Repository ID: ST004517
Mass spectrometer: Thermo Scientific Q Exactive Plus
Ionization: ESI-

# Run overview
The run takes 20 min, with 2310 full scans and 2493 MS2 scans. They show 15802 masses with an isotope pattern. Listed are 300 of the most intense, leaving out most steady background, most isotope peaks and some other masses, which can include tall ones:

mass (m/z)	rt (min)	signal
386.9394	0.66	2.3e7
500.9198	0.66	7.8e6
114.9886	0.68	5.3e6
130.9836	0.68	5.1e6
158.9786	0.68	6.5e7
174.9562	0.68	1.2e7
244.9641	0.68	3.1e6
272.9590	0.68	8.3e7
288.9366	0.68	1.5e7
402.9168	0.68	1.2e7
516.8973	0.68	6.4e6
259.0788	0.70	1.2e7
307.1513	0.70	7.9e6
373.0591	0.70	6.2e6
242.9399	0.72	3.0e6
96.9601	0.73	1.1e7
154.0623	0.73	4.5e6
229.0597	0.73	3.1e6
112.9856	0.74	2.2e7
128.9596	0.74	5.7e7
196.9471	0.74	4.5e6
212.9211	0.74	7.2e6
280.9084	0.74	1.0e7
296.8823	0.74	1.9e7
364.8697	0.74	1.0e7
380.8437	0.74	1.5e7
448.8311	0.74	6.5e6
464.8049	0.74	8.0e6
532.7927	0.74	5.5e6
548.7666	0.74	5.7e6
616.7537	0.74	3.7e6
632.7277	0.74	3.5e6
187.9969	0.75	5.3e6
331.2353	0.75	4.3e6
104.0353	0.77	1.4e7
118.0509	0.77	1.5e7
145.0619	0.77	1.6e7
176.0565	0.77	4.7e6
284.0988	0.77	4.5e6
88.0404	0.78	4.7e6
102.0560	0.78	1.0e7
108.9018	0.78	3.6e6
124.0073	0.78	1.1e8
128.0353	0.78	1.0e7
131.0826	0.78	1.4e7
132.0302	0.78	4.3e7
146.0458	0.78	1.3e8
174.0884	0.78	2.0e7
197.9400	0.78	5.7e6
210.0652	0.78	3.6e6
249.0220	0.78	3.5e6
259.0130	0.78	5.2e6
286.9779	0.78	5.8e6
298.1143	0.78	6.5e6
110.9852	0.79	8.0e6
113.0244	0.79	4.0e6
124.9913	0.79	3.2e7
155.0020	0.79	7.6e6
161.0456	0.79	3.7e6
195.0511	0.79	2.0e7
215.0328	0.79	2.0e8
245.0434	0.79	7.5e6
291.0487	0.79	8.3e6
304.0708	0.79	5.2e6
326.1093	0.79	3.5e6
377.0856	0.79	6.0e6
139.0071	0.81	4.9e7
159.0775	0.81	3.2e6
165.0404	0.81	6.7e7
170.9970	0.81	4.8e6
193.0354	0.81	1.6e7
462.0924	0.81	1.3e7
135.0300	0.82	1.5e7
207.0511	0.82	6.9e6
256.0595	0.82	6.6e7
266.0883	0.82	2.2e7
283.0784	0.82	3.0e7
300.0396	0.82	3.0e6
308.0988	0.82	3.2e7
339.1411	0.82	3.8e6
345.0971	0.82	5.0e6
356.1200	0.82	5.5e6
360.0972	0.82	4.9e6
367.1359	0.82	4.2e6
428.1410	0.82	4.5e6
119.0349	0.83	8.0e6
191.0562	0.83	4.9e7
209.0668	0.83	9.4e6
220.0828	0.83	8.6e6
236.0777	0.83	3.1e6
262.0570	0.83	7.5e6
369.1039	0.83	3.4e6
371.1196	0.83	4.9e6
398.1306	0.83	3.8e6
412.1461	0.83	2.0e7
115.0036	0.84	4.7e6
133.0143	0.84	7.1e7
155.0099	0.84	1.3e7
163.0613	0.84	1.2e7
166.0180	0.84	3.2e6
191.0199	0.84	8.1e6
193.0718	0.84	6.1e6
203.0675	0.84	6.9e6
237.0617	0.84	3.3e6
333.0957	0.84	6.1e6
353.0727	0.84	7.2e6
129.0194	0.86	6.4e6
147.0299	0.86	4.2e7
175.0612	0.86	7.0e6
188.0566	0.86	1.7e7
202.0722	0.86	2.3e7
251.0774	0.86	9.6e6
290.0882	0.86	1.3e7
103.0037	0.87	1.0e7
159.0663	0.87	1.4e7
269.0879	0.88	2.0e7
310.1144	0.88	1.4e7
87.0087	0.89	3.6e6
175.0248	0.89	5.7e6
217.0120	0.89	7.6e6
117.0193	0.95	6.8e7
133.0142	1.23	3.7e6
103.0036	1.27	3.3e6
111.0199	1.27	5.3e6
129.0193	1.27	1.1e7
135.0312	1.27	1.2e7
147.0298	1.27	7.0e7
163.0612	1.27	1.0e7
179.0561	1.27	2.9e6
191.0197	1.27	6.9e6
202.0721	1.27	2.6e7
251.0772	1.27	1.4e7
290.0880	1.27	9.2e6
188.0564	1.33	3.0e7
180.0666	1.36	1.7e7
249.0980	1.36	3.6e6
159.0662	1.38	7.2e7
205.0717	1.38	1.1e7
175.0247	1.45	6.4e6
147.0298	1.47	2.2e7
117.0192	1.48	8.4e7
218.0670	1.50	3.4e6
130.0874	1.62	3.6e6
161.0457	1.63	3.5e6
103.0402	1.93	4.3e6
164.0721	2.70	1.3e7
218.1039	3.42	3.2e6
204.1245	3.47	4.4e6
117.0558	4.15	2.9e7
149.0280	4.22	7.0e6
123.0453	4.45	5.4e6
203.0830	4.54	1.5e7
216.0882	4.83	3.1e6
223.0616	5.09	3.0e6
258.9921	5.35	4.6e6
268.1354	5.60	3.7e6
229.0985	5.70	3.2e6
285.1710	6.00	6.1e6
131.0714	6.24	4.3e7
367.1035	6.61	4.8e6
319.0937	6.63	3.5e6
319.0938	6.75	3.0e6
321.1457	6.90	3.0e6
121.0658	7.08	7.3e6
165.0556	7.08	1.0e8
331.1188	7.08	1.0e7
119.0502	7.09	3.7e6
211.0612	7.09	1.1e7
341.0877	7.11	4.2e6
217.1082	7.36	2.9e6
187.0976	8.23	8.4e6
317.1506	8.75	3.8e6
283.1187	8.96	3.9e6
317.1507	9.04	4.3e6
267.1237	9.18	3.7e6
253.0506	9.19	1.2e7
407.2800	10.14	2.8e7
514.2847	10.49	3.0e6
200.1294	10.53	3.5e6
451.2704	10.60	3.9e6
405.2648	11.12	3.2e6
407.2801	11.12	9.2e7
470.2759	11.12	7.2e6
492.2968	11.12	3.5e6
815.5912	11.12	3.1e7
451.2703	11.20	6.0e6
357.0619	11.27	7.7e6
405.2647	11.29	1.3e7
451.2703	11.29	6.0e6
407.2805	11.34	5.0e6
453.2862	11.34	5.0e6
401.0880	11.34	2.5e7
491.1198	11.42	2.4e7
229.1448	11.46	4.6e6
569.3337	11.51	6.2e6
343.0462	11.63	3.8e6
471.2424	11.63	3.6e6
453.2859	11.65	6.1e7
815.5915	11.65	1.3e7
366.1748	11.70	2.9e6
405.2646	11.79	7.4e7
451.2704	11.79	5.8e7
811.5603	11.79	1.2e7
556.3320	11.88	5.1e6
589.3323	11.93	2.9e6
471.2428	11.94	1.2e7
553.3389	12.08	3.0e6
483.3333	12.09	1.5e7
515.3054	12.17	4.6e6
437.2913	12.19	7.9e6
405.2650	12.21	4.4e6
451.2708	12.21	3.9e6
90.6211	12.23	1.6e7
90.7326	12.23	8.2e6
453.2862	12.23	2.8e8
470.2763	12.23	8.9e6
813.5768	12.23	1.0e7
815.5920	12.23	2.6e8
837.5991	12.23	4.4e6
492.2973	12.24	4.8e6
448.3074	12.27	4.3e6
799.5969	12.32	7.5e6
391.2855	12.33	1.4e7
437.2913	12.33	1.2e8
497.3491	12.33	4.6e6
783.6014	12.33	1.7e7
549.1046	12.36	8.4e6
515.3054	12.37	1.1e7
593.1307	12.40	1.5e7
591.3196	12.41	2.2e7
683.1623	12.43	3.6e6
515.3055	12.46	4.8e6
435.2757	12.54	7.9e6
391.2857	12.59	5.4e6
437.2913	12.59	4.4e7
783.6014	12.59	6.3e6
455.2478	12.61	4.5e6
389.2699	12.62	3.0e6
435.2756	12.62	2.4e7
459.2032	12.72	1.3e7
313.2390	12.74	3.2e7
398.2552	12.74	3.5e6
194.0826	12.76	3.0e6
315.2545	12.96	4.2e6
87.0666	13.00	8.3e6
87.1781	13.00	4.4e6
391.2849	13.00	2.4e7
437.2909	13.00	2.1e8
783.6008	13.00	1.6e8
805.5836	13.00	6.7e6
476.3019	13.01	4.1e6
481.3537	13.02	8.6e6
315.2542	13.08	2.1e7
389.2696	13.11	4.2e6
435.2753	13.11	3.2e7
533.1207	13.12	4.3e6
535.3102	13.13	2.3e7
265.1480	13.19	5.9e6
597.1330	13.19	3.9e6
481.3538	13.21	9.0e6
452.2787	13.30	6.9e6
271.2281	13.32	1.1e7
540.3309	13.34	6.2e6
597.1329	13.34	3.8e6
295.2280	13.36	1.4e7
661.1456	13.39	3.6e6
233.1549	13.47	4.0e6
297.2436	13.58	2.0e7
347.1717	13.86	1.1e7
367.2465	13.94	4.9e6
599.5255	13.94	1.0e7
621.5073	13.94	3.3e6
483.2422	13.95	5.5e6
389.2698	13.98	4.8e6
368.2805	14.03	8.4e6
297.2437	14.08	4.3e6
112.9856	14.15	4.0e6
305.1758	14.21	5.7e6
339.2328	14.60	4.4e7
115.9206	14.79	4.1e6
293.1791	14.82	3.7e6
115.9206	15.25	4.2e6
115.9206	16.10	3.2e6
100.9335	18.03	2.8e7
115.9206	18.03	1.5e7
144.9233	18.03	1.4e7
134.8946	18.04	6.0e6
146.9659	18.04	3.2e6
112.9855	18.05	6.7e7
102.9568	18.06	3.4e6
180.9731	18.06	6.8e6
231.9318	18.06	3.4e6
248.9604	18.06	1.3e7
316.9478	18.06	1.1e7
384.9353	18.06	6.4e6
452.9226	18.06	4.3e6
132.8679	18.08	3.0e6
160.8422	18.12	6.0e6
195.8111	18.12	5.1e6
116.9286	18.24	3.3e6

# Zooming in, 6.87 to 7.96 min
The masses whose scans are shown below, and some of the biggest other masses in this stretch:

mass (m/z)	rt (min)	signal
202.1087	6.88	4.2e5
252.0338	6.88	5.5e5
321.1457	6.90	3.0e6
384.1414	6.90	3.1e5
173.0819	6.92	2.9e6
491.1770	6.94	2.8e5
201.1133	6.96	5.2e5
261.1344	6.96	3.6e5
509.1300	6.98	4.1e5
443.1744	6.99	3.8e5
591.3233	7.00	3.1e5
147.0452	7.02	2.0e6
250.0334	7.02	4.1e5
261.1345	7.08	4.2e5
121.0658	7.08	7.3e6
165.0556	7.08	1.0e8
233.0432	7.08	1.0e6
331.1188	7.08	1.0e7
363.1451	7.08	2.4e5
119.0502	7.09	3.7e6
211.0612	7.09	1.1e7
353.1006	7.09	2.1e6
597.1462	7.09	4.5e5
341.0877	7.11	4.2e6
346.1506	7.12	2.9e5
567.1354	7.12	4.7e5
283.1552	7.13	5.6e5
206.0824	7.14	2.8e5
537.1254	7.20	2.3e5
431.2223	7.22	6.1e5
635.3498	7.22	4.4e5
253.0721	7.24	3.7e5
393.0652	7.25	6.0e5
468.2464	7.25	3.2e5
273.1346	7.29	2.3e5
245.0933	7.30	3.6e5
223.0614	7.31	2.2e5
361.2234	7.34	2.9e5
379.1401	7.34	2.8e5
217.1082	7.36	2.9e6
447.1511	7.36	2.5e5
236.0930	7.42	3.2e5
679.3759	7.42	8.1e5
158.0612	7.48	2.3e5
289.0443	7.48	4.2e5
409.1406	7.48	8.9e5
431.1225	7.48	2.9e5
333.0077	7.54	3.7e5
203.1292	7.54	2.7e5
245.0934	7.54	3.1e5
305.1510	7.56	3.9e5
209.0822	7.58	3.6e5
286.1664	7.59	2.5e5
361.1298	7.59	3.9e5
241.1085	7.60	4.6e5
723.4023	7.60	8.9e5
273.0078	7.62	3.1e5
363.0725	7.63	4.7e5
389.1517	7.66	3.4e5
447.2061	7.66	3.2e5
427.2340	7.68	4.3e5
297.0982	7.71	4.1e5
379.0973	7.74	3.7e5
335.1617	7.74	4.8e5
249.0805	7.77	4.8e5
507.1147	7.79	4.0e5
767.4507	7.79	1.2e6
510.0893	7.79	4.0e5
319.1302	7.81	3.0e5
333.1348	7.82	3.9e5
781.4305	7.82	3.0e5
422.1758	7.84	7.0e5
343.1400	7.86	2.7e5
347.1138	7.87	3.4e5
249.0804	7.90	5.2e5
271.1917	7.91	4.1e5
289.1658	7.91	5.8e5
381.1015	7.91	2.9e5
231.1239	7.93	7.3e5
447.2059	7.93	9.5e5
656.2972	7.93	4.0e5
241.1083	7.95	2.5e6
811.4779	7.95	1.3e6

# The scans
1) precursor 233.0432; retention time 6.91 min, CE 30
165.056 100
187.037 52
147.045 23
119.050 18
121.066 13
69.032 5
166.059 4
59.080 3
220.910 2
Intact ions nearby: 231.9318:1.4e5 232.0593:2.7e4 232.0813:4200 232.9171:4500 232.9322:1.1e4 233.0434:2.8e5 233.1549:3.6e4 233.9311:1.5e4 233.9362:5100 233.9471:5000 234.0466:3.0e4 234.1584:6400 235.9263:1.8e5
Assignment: The ion is C10H10NaO5-. This ion alone may not settle the call.
Peak assignments:
187.037 = C9H8NaO3-
165.056 = C9H9O3-
147.045 = C9H7O2-
121.066 = C8H9O-
119.050 = C8H7O-
69.032 = C2H6NaO-

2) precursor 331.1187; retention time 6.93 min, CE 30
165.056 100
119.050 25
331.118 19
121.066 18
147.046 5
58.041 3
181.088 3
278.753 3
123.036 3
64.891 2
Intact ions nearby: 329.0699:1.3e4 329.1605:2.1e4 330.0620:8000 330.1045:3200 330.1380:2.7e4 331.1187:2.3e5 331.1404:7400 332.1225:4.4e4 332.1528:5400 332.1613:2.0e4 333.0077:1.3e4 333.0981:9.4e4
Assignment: The ion is C18H19O6-.
Peak assignments:
331.118 = C18H19O6- (precursor)
165.056 = C9H9O3-
147.046 = C9H7O2-
121.066 = C8H9O-
119.050 = C8H7O-

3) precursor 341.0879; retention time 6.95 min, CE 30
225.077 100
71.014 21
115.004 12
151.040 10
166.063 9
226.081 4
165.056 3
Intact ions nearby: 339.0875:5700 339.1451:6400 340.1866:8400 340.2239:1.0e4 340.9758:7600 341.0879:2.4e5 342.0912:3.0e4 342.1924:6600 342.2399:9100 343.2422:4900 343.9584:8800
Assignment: Ion C15H17O9-, likely [M-H]- of C15H18O9; structure open.
Chance of each structure for C15H18O9 [M-H]-:
COc1cc(CCC(=O)OC(CC(=O)O)C(=O)O)cc(OC)c1O (in silico), p=21%
none of these, p=79%
Peak assignments:
225.077 = C11H13O5-
151.040 = C8H7O3-
115.004 = C4H3O4-
71.014 = C3H3O2-

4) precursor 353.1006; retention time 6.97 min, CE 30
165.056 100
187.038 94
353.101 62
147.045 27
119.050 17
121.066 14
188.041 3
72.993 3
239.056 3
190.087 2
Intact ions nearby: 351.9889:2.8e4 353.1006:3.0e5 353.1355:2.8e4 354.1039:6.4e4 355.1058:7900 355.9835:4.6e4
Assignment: The ion is C18H18NaO6-. This ion alone may not settle the call.
Peak assignments:
353.101 = C18H18NaO6- (precursor)
187.038 = C9H8NaO3-
165.056 = C9H9O3-
147.045 = C9H7O2-
121.066 = C8H9O-
119.050 = C8H7O-

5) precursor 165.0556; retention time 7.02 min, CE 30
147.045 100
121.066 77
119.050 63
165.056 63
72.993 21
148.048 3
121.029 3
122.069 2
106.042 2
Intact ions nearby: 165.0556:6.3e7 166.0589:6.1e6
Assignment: The ion is C9H9O3-.
Peak assignments:
165.056 = C9H9O3- (precursor)
147.045 = C9H7O2-
121.066 = C8H9O-
119.050 = C8H7O-
72.993 = C2HO3-

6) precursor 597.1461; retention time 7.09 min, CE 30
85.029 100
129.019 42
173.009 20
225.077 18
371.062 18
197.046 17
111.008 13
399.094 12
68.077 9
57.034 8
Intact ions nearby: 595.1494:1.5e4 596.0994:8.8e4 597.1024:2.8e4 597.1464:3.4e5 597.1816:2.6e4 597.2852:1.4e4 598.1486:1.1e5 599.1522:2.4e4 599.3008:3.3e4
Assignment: Formula only (level 4): C26H30O16, [M-H]-.
Peak assignments:
399.094 = C17H19O11-
371.062 = C15H15O11-
225.077 = C11H13O5-
197.046 = C9H9O5-
173.009 = C6H5O6-
129.019 = C5H5O4-
111.008 = C5H3O3-
85.029 = C4H5O2-
57.034 = C3H5O-

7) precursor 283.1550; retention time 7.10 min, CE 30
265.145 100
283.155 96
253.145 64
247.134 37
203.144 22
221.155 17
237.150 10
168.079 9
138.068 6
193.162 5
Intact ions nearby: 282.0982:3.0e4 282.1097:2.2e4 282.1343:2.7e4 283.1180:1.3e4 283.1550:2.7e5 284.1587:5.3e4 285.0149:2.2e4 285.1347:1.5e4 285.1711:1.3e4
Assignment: The ion is C15H23O5-.
Peak assignments:
283.155 = C15H23O5- (precursor)
265.145 = C15H21O4-
253.145 = C14H21O4-
247.134 = C15H19O3-
237.150 = C14H21O3-
221.155 = C14H21O2-
203.144 = C14H19O-

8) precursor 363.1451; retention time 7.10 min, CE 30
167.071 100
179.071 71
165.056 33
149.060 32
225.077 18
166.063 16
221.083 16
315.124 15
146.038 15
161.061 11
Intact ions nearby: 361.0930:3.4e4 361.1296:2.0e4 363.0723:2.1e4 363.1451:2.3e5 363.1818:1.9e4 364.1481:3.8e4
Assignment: [M-H]- of C19H24O7; best candidate, uncertain: COc1cc(C(O)C(CO)Oc2ccc(CCCO)cc2O)ccc1O.
Chance of each structure for C19H24O7 [M-H]-:
COc1cc(C(O)C(CO)Oc2ccc(CCCO)cc2O)ccc1O, p=69%
none of these, p=31%
Peak assignments:
315.124 = C18H19O5-
225.077 = C11H13O5-
179.071 = C10H11O3-
167.071 = C9H11O3-
166.063 = C9H10O3-•
165.056 = C9H9O3-
161.061 = C10H9O2-
149.060 = C9H9O2-
146.038 = C9H6O2-•

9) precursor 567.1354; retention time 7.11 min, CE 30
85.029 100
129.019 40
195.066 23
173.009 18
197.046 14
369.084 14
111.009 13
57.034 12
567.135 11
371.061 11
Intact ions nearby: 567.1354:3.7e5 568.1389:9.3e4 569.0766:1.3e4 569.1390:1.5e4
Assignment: Best ion formula, uncertain: C25H27O15-.
Peak assignments:
567.135 = C25H27O15- (precursor)
371.061 = C15H15O11-
369.084 = C16H17O10-
197.046 = C9H9O5-
195.066 = C10H11O4-
173.009 = C6H5O6-
129.019 = C5H5O4-
111.009 = C5H3O3-
85.029 = C4H5O2-
57.034 = C3H5O-

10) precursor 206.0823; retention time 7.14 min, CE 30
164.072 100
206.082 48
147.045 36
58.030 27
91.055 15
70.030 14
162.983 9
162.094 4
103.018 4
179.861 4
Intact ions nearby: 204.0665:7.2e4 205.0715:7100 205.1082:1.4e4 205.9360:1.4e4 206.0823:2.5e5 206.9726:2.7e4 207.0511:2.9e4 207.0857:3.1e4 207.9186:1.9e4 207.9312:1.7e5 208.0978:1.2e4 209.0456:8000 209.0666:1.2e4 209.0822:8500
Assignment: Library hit: N-acetylphenylalanine; C11H13NO3; [M-H]-; CC(=O)NC(Cc1ccccc1)C(=O)O.
Peak assignments:
206.082 = C11H12NO3- (precursor)
164.072 = C9H10NO2-
147.045 = C9H7O2- (*C(Cc1ccccc1)C(=O)O)
91.055 = C7H7- (*Cc1ccccc1)
70.030 = C3H4NO-
58.030 = C2H4NO-

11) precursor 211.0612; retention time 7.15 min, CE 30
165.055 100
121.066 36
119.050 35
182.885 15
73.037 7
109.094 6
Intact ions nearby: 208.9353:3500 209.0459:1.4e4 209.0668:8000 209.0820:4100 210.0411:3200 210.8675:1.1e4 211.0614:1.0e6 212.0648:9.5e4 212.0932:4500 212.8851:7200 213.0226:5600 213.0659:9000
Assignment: Comes out with scan 5, and together they fit one molecule, C9H10O3, as [M-H]- there and [M+HCOO]- here. That would make the ion C10H11O5-.
Peak assignments:
165.055 = C9H9O3-
121.066 = C8H9O-
119.050 = C8H7O-

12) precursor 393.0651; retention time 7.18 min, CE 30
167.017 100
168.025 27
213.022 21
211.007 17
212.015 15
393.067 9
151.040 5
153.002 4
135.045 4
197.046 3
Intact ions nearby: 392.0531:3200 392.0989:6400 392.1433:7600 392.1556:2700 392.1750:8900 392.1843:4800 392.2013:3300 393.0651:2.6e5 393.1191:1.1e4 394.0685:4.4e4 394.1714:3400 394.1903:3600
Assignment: Best ion formula, uncertain: C18H17O8S-.
Peak assignments:
393.067 = C18H17O8S- (precursor)
213.022 = C9H9O4S-
212.015 = C9H8O4S-•
211.007 = C9H7O4S-
168.025 = C8H8O2S-•
167.017 = C8H7O2S-
151.040 = C8H7O3-

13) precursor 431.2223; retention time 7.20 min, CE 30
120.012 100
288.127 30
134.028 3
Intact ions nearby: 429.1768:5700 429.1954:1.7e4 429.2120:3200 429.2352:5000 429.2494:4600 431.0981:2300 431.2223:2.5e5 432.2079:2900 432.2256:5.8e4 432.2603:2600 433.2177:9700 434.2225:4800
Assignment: Candidate ion formulas, none certain: C20H35N2O6S- 0.87. Top candidate: [M-H]- of C20H36N2O6S. If C20H35N2O6S-: assigned product ions: 288.127 C13H22NO4S-, 120.012 C3H6NO2S-. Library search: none.

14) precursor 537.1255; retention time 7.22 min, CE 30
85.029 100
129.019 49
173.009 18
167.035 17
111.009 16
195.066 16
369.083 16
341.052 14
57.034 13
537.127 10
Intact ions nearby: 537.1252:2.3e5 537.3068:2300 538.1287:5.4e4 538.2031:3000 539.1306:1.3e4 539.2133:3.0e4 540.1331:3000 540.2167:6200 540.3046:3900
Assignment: Ion C24H25O14-, likely [M-H]- of C24H26O14; structure open.
Peak assignments:
537.127 = C24H25O14- (precursor)
369.083 = C16H17O10-
341.052 = C14H13O10-
195.066 = C10H11O4-
173.009 = C6H5O6-
167.035 = C8H7O4-
129.019 = C5H5O4-
111.009 = C5H3O3-
85.029 = C4H5O2-
57.034 = C3H5O-

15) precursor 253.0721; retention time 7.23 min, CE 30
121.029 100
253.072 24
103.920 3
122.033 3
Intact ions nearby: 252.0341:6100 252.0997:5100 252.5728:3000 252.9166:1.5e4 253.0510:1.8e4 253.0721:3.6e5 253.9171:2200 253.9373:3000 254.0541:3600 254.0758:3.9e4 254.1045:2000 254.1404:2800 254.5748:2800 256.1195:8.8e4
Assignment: Best ion formula, uncertain: C12H13O6-.
Chance of each structure for C12H14O6 [M-H]-:
4-[2-(2-hydroxyethoxy)ethoxycarbonyl]benzoic acid, O=C(O)c1ccc(C(=O)OCCOCCO)cc1, p=18%
4-(2,4-dihydroxybutoxycarbonyl)benzoic acid, O=C(O)c1ccc(C(=O)OCC(O)CCO)cc1, p=3%
none of these, p=79%
Peak assignments:
253.072 = C12H13O6- (precursor)
121.029 = C7H5O2-

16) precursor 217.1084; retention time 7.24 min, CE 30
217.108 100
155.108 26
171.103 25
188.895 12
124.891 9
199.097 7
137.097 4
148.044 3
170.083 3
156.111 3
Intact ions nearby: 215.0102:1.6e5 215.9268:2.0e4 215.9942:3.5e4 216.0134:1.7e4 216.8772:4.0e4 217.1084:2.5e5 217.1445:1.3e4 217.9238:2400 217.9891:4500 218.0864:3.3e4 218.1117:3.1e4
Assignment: The ion is C10H17O5-.
Peak assignments:
217.108 = C10H17O5- (precursor)
199.097 = C10H15O4-
171.103 = C9H15O3-
155.108 = C9H15O2-
137.097 = C9H13O-

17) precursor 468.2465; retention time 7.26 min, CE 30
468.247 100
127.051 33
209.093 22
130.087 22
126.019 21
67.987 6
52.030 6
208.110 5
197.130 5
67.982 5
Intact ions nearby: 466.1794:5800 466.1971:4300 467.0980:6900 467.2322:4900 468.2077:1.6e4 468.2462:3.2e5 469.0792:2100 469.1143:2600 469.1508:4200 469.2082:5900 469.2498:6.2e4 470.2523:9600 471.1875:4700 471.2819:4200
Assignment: Ion C21H34N5O7-, likely [M-H]- of C21H35N5O7; structure open.
Peak assignments:
468.247 = C21H34N5O7- (precursor)
209.093 = C10H13N2O3-
197.130 = C10H17N2O2-
130.087 = C6H12NO2-
127.051 = C5H7N2O2-
126.019 = C5H4NO3-

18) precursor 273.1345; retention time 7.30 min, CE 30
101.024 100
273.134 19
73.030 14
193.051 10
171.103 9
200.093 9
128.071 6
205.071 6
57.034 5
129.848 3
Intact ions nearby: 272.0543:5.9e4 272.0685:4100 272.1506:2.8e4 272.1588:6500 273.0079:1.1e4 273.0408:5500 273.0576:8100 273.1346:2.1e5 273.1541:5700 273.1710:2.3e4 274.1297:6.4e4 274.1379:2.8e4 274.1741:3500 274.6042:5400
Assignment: The ion is C13H21O6-.
Peak assignments:
273.134 = C13H21O6- (precursor)
205.071 = C8H13O6-
193.051 = C10H9O4-
171.103 = C9H15O3-
101.024 = C4H5O3-
73.030 = C3H5O2-
57.034 = C3H5O-

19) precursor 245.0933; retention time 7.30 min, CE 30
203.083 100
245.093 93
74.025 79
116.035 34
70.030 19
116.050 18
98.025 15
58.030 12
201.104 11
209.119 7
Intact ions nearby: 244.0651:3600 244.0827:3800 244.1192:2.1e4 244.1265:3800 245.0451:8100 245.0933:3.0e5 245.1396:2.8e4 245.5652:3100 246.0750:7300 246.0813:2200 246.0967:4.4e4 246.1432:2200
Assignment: C13H14N2O3, seen as [M-H]-. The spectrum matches N-Acetyltryptophan, CC(O)=NC(Cc1c[nH]c2ccccc12)C(=O)O (MSI level 2).
Peak assignments:
245.093 = C13H13N2O3- (precursor)
203.083 = C11H11N2O2-
201.104 = C12H13N2O-
116.050 = C8H6N- (*c1c[nH]c2ccccc12)
116.035 = C4H6NO3- (*C(N=C(C)O)C(=O)O)
98.025 = C4H4NO2-
74.025 = C2H4NO2- glycinate
70.030 = C3H4NO-
58.030 = C2H4NO-

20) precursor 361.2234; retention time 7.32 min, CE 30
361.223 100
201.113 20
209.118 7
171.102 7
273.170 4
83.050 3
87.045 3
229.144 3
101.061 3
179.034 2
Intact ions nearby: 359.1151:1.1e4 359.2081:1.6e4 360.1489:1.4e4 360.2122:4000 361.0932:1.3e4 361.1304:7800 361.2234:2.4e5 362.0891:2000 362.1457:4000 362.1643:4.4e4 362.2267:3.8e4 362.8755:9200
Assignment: Ion C18H33O7-, likely [M-H]- of C18H34O7; structure open.
Peak assignments:
361.223 = C18H33O7- (precursor)
273.170 = C14H25O5-
229.144 = C12H21O4-
201.113 = C10H17O4-
179.034 = C9H7O4-
171.102 = C9H15O3-
101.061 = C5H9O2-
87.045 = C4H7O2-
83.050 = C5H7O-

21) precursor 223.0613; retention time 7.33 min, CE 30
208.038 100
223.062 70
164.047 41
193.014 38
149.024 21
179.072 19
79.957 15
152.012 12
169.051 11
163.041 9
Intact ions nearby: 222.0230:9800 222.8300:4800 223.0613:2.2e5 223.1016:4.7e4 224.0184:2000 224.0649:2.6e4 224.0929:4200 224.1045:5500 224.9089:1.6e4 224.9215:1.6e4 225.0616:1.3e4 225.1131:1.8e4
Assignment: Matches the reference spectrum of Sinapic acid. Formula C11H12O5, ion [M-H]-, structure COc1cc(C=CC(=O)O)cc(OC)c1O.
Peak assignments:
223.062 = C11H11O5- (precursor)
208.038 = C10H8O5-•
193.014 = C9H5O5-
179.072 = C10H11O3-
169.051 = C8H9O4-
164.047 = C9H8O3-•
163.041 = C9H7O3- coumarate
152.012 = C7H4O4-•
149.024 = C8H5O3-

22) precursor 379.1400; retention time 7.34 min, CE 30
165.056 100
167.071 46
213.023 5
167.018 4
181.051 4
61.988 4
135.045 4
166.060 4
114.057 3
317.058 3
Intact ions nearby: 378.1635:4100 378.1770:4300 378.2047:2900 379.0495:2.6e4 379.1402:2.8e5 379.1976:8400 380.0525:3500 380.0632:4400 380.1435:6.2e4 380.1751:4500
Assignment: The ion is C19H23O8-.
Peak assignments:
181.051 = C9H9O4-
167.071 = C9H11O3-
165.056 = C9H9O3-

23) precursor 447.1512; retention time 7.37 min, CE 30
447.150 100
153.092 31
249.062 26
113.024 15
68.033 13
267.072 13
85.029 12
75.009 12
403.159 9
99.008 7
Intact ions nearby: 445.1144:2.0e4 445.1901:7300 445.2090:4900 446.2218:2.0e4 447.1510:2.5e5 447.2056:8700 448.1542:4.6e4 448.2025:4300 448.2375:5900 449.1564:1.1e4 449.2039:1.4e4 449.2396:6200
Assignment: The ion is C19H27O12-.
Peak assignments:
447.150 = C19H27O12- (precursor)
267.072 = C9H15O9-
249.062 = C9H13O8-
153.092 = C9H13O2-
113.024 = C5H5O3-
99.008 = C4H3O3-
85.029 = C4H5O2-
75.009 = C2H3O3-

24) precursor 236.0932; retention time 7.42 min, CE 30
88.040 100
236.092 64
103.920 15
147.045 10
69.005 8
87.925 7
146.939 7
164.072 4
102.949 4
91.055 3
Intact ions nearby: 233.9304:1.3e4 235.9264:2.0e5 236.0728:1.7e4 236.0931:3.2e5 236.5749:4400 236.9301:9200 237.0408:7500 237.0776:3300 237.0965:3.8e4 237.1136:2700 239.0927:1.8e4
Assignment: [M-H]- of C12H15NO4; best candidate, uncertain: N-lactoyl-phenylalanine, CC(O)C(=O)NC(Cc1ccccc1)C(=O)O.
Chance of each structure for C12H15NO4 [M-H]-:
N-lactoyl-phenylalanine, CC(O)C(=O)NC(Cc1ccccc1)C(=O)O, p=53%
none of these, p=47%
Peak assignments:
236.092 = C12H14NO4- (precursor)
164.072 = C9H10NO2-
147.045 = C9H7O2-
88.040 = C3H6NO2-

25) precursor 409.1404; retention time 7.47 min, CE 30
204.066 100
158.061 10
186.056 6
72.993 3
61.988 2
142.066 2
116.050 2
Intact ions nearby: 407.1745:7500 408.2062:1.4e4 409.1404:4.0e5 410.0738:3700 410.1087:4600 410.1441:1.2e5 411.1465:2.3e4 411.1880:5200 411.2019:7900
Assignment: The ion is C22H21N2O6-.
Peak assignments:
204.066 = C11H10NO3-
186.056 = C11H8NO2-
158.061 = C10H8NO-

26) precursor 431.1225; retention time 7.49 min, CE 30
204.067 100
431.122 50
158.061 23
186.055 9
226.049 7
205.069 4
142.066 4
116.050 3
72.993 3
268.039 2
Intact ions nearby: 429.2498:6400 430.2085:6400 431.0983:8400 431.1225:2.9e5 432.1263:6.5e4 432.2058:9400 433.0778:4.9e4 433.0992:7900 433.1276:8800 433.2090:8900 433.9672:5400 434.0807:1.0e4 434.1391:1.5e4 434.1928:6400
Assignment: The ion is C22H20N2NaO6-. This ion alone may not settle the call.
Peak assignments:
431.122 = C22H20N2NaO6- (precursor)
226.049 = C11H9NNaO3-
204.067 = C11H10NO3-
186.055 = C11H8NO2-
158.061 = C10H8NO-

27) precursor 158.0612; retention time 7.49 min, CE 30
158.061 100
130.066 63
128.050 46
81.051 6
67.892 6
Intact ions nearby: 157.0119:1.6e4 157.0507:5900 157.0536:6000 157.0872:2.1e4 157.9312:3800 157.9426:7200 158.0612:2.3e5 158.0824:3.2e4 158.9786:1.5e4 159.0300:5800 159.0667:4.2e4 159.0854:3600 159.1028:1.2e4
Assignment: Elutes with scan 25, which has this ion among its fragments, so it may be a piece broken off in the ion source. From this scan alone: Ion C10H8NO-, likely [M-H]- of C10H9NO; structure open.
Chance of each structure for C10H9NO [M-H]-:
Indole-3-acetaldehyde, O=CCc1c[nH]c2ccccc12, p=41%
none of these, p=59%
Peak assignments:
158.061 = C10H8NO- (precursor)
130.066 = C9H8N-
128.050 = C9H6N-

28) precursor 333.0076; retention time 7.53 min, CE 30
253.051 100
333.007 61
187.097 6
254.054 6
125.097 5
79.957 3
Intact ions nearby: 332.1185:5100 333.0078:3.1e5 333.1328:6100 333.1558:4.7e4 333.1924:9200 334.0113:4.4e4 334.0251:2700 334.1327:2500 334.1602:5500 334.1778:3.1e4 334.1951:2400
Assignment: Ion C15H9O7S-, likely [M-H]- of C15H10O7S; structure open.
Chance of each structure for C15H10O7S [M-H]-:
Daidzein 4'-sulfate, O=c1c(-c2ccc(OS(=O)(=O)O)cc2)coc2cc(O)ccc12, p=10%
[3-(4-hydroxyphenyl)-4-oxochromen-7-yl] hydrogen sulfate, O=c1c(-c2ccc(O)cc2)coc2cc(OS(=O)(=O)O)ccc12, p=3%
none of these, p=87%
Peak assignments:
333.007 = C15H9O7S- (precursor)
253.051 = C15H9O4-

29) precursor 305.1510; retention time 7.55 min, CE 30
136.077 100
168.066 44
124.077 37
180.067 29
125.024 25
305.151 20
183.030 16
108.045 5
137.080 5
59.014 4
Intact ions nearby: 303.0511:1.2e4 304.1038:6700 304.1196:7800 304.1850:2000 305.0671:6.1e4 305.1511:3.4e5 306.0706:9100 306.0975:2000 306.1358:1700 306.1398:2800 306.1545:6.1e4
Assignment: The ion is C16H21N2O4-.
Peak assignments:
305.151 = C16H21N2O4- (precursor)
180.067 = C9H10NO3-
168.066 = C8H10NO3-
136.077 = C8H10NO-
125.024 = C6H5O3-
124.077 = C7H10NO-
108.045 = C6H6NO-
59.014 = C2H3O2-

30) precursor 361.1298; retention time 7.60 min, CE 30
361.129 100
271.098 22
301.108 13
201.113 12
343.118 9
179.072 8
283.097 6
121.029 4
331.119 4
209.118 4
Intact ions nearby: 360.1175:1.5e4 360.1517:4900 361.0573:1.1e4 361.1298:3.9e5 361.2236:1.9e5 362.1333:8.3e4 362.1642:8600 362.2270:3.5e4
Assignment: The ion is C19H21O7-.
Peak assignments:
361.129 = C19H21O7- (precursor)
343.118 = C19H19O6-
331.119 = C18H19O6-
301.108 = C17H17O5-
283.097 = C17H15O4-
271.098 = C16H15O4-
209.118 = C12H17O3-
179.072 = C10H11O3-
121.029 = C7H5O2-

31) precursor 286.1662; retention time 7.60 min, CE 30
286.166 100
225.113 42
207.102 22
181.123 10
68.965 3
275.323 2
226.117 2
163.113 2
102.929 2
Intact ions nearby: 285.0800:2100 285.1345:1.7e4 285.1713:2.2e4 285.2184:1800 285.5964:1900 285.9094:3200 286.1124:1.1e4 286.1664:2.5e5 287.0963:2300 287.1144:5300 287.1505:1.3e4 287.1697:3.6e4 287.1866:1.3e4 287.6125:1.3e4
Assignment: Ion C14H24NO5-, likely [M-H]- of C14H25NO5; structure open.
Peak assignments:
286.166 = C14H24NO5- (precursor)
225.113 = C12H17O4-
207.102 = C12H15O3-
181.123 = C11H17O2-
163.113 = C11H15O-

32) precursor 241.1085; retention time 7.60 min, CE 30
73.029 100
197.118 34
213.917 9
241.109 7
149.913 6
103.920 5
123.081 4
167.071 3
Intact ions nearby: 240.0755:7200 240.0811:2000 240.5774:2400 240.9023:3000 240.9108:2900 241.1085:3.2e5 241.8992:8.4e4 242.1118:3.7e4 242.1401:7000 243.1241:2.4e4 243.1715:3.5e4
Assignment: Ion C12H17O5-, likely [M-H]- of C12H18O5; structure open.
Peak assignments:
241.109 = C12H17O5- (precursor)
197.118 = C11H17O3-
73.029 = C3H5O2-

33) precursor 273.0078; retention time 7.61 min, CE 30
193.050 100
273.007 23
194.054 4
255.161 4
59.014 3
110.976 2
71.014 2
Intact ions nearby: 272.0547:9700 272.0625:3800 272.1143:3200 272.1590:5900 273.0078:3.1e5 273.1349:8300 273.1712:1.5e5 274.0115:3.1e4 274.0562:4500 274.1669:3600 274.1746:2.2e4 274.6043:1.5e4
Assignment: Ion C10H9O7S-, likely [M-H]- of C10H10O7S; structure open.
Chance of each structure for C10H10O7S [M-H]-:
methyl 3-(4-hydroxy-3-sulfooxyphenyl)prop-2-enoate, COC(=O)C=Cc1ccc(O)c(OS(=O)(=O)O)c1, p=15%
methyl 3-(3-hydroxy-4-sulfooxyphenyl)prop-2-enoate, COC(=O)C=Cc1ccc(OS(=O)(=O)O)c(O)c1, p=6%
none of these, p=79%
Peak assignments:
273.007 = C10H9O7S- (precursor)
193.050 = C10H9O4-

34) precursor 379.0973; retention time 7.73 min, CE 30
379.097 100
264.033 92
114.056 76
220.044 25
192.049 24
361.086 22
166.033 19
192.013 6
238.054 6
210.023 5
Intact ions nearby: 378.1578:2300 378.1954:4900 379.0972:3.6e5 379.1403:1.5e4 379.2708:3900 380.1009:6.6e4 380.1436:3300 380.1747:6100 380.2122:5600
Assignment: Best ion formula, uncertain: C17H19N2O6S-.
Peak assignments:
379.097 = C17H19N2O6S- (precursor)
361.086 = C17H17N2O5S-
264.033 = C12H10NO4S-
238.054 = C11H12NO3S-
220.044 = C11H10NO2S-
210.023 = C9H8NO3S-
192.049 = C10H10NOS-
192.013 = C9H6NO2S-
166.033 = C8H8NOS-
114.056 = C5H8NO2-

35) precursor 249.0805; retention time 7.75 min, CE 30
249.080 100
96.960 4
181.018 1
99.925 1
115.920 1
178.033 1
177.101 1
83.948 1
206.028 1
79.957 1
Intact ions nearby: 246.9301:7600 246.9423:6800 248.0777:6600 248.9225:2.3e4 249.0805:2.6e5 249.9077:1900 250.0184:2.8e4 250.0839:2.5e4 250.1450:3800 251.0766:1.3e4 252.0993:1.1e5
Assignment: Best ion formula, uncertain: C10H17O5S-. This ion alone may not settle the call.
Peak assignments:
249.080 = C10H17O5S- (precursor)
181.018 = C5H9O5S-
96.960 = HO4S-

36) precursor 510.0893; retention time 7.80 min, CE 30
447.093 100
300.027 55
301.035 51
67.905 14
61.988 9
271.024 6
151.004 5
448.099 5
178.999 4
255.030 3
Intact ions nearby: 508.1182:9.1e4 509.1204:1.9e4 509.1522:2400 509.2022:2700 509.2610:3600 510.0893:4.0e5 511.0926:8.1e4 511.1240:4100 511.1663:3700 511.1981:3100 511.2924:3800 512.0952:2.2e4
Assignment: Best ion formula, uncertain: C21H20NO14-.

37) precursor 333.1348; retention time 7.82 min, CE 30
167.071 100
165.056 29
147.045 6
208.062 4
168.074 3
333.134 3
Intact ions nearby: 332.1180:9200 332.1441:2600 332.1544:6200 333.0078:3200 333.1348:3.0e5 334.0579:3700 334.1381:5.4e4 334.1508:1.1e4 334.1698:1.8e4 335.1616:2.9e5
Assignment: Best ion formula, uncertain: C18H21O6-.
Peak assignments:
333.134 = C18H21O6- (precursor)
167.071 = C9H11O3-
165.056 = C9H9O3-
147.045 = C9H7O2-

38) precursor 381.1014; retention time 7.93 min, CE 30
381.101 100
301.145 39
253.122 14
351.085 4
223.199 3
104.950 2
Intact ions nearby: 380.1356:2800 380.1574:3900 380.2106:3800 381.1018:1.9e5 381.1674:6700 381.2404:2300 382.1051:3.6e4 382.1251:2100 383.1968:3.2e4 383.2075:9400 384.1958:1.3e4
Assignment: Best ion formula, uncertain: C18H21O7S-.
Peak assignments:
381.101 = C18H21O7S- (precursor)
301.145 = C18H21O4-
253.122 = C17H17O2-

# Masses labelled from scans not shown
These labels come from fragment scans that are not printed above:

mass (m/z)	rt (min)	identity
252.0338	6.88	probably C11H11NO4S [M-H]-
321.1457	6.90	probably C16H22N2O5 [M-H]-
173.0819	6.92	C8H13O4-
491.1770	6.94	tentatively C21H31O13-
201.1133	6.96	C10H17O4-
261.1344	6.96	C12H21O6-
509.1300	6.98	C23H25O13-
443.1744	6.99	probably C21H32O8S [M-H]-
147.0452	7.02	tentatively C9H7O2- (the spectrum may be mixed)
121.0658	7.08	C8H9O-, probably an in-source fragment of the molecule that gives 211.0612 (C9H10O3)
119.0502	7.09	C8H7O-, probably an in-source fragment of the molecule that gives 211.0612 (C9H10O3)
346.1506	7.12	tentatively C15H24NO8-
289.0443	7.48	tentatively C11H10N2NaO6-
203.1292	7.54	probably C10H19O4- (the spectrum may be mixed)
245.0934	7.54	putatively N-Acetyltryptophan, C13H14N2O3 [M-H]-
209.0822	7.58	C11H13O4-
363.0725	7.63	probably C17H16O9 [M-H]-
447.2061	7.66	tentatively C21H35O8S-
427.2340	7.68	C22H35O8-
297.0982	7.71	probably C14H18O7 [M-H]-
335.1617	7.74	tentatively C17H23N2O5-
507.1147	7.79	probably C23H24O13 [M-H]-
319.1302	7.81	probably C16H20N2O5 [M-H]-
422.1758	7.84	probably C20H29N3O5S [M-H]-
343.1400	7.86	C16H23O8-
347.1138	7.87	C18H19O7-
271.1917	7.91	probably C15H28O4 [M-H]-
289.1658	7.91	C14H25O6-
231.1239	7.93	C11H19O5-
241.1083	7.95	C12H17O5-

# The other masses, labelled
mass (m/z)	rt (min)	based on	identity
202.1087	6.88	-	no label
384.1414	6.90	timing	probably [M+NO3]- of the molecule that gives 321.1457 (C16H22N2O5)
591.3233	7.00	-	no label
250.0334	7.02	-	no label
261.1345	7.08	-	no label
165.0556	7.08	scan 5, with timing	probably [M-H]- of the molecule that gives 211.0612 (C9H10O3)
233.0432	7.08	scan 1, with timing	probably [M-H+HCOONa]- of the molecule that gives 211.0612 (C9H10O3)
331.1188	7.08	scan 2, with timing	probably [2M-H]- of the molecule that gives 211.0612 (C9H10O3)
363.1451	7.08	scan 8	tentatively COc1cc(C(O)C(CO)Oc2ccc(CCCO)cc2O)ccc1O, C19H24O7 [M-H]-
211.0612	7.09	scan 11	C10H11O5-, which with 165.0556, 233.0432, 331.1188, 353.1006, 119.0502 and 121.0658 fits [M+HCOO]- of C9H10O3
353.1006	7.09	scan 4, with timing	probably [2M+Na-2H]- of the molecule that gives 211.0612 (C9H10O3)
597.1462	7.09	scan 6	probably C26H30O16 [M-H]-
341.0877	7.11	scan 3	probably C15H18O9 [M-H]-
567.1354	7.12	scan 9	tentatively C25H27O15-
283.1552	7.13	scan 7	C15H23O5-
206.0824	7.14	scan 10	putatively N-acetylphenylalanine, C11H13NO3 [M-H]-
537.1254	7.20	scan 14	probably C24H26O14 [M-H]-
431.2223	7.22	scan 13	no label
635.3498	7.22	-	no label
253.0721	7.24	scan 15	tentatively C12H13O6-
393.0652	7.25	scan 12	tentatively C18H17O8S-
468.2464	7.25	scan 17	probably C21H35N5O7 [M-H]-
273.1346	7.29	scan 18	C13H21O6-
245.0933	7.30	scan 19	putatively N-Acetyltryptophan, C13H14N2O3 [M-H]-
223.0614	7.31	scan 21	putatively Sinapic acid, C11H12O5 [M-H]-
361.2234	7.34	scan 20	probably C18H34O7 [M-H]-
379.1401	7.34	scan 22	C19H23O8-
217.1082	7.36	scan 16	C10H17O5-
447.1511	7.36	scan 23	C19H27O12-
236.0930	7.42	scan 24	tentatively N-lactoyl-phenylalanine, C12H15NO4 [M-H]-
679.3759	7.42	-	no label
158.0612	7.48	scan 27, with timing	C10H8NO-, probably an in-source fragment of the molecule that gives 409.1406 (C22H21N2O6-)
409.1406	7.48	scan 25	C22H21N2O6-
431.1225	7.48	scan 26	probably C22H20N2NaO6-
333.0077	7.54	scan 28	probably C15H10O7S [M-H]-
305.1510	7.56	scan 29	C16H21N2O4-
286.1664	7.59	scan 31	probably C14H25NO5 [M-H]-
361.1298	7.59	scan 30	C19H21O7-
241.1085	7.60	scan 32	probably C12H18O5 [M-H]-
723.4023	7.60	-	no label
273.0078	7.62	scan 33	probably C10H10O7S [M-H]-
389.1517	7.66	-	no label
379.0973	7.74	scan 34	tentatively C17H19N2O6S-
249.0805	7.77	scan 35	tentatively C10H17O5S-
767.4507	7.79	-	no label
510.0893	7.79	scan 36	tentatively C21H20NO14-
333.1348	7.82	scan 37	tentatively C18H21O6-
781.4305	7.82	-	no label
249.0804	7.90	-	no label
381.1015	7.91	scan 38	tentatively C18H21O7S-
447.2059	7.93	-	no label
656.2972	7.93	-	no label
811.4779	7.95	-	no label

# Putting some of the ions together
- At 6.90 min, 2 masses probably come from one molecule, C16H22N2O5: 321.1457 [M-H]- and 384.1414 [M+NO3]-.
- At 7.09 min, 7 masses probably come from one molecule, C9H10O3: 211.0612 [M+HCOO]-, 165.0556 [M-H]-, 233.0432 [M-H+HCOONa]-, 331.1188 [2M-H]-, 353.1006 [2M+Na-2H]-, 119.0502 fragment and 121.0658 fragment.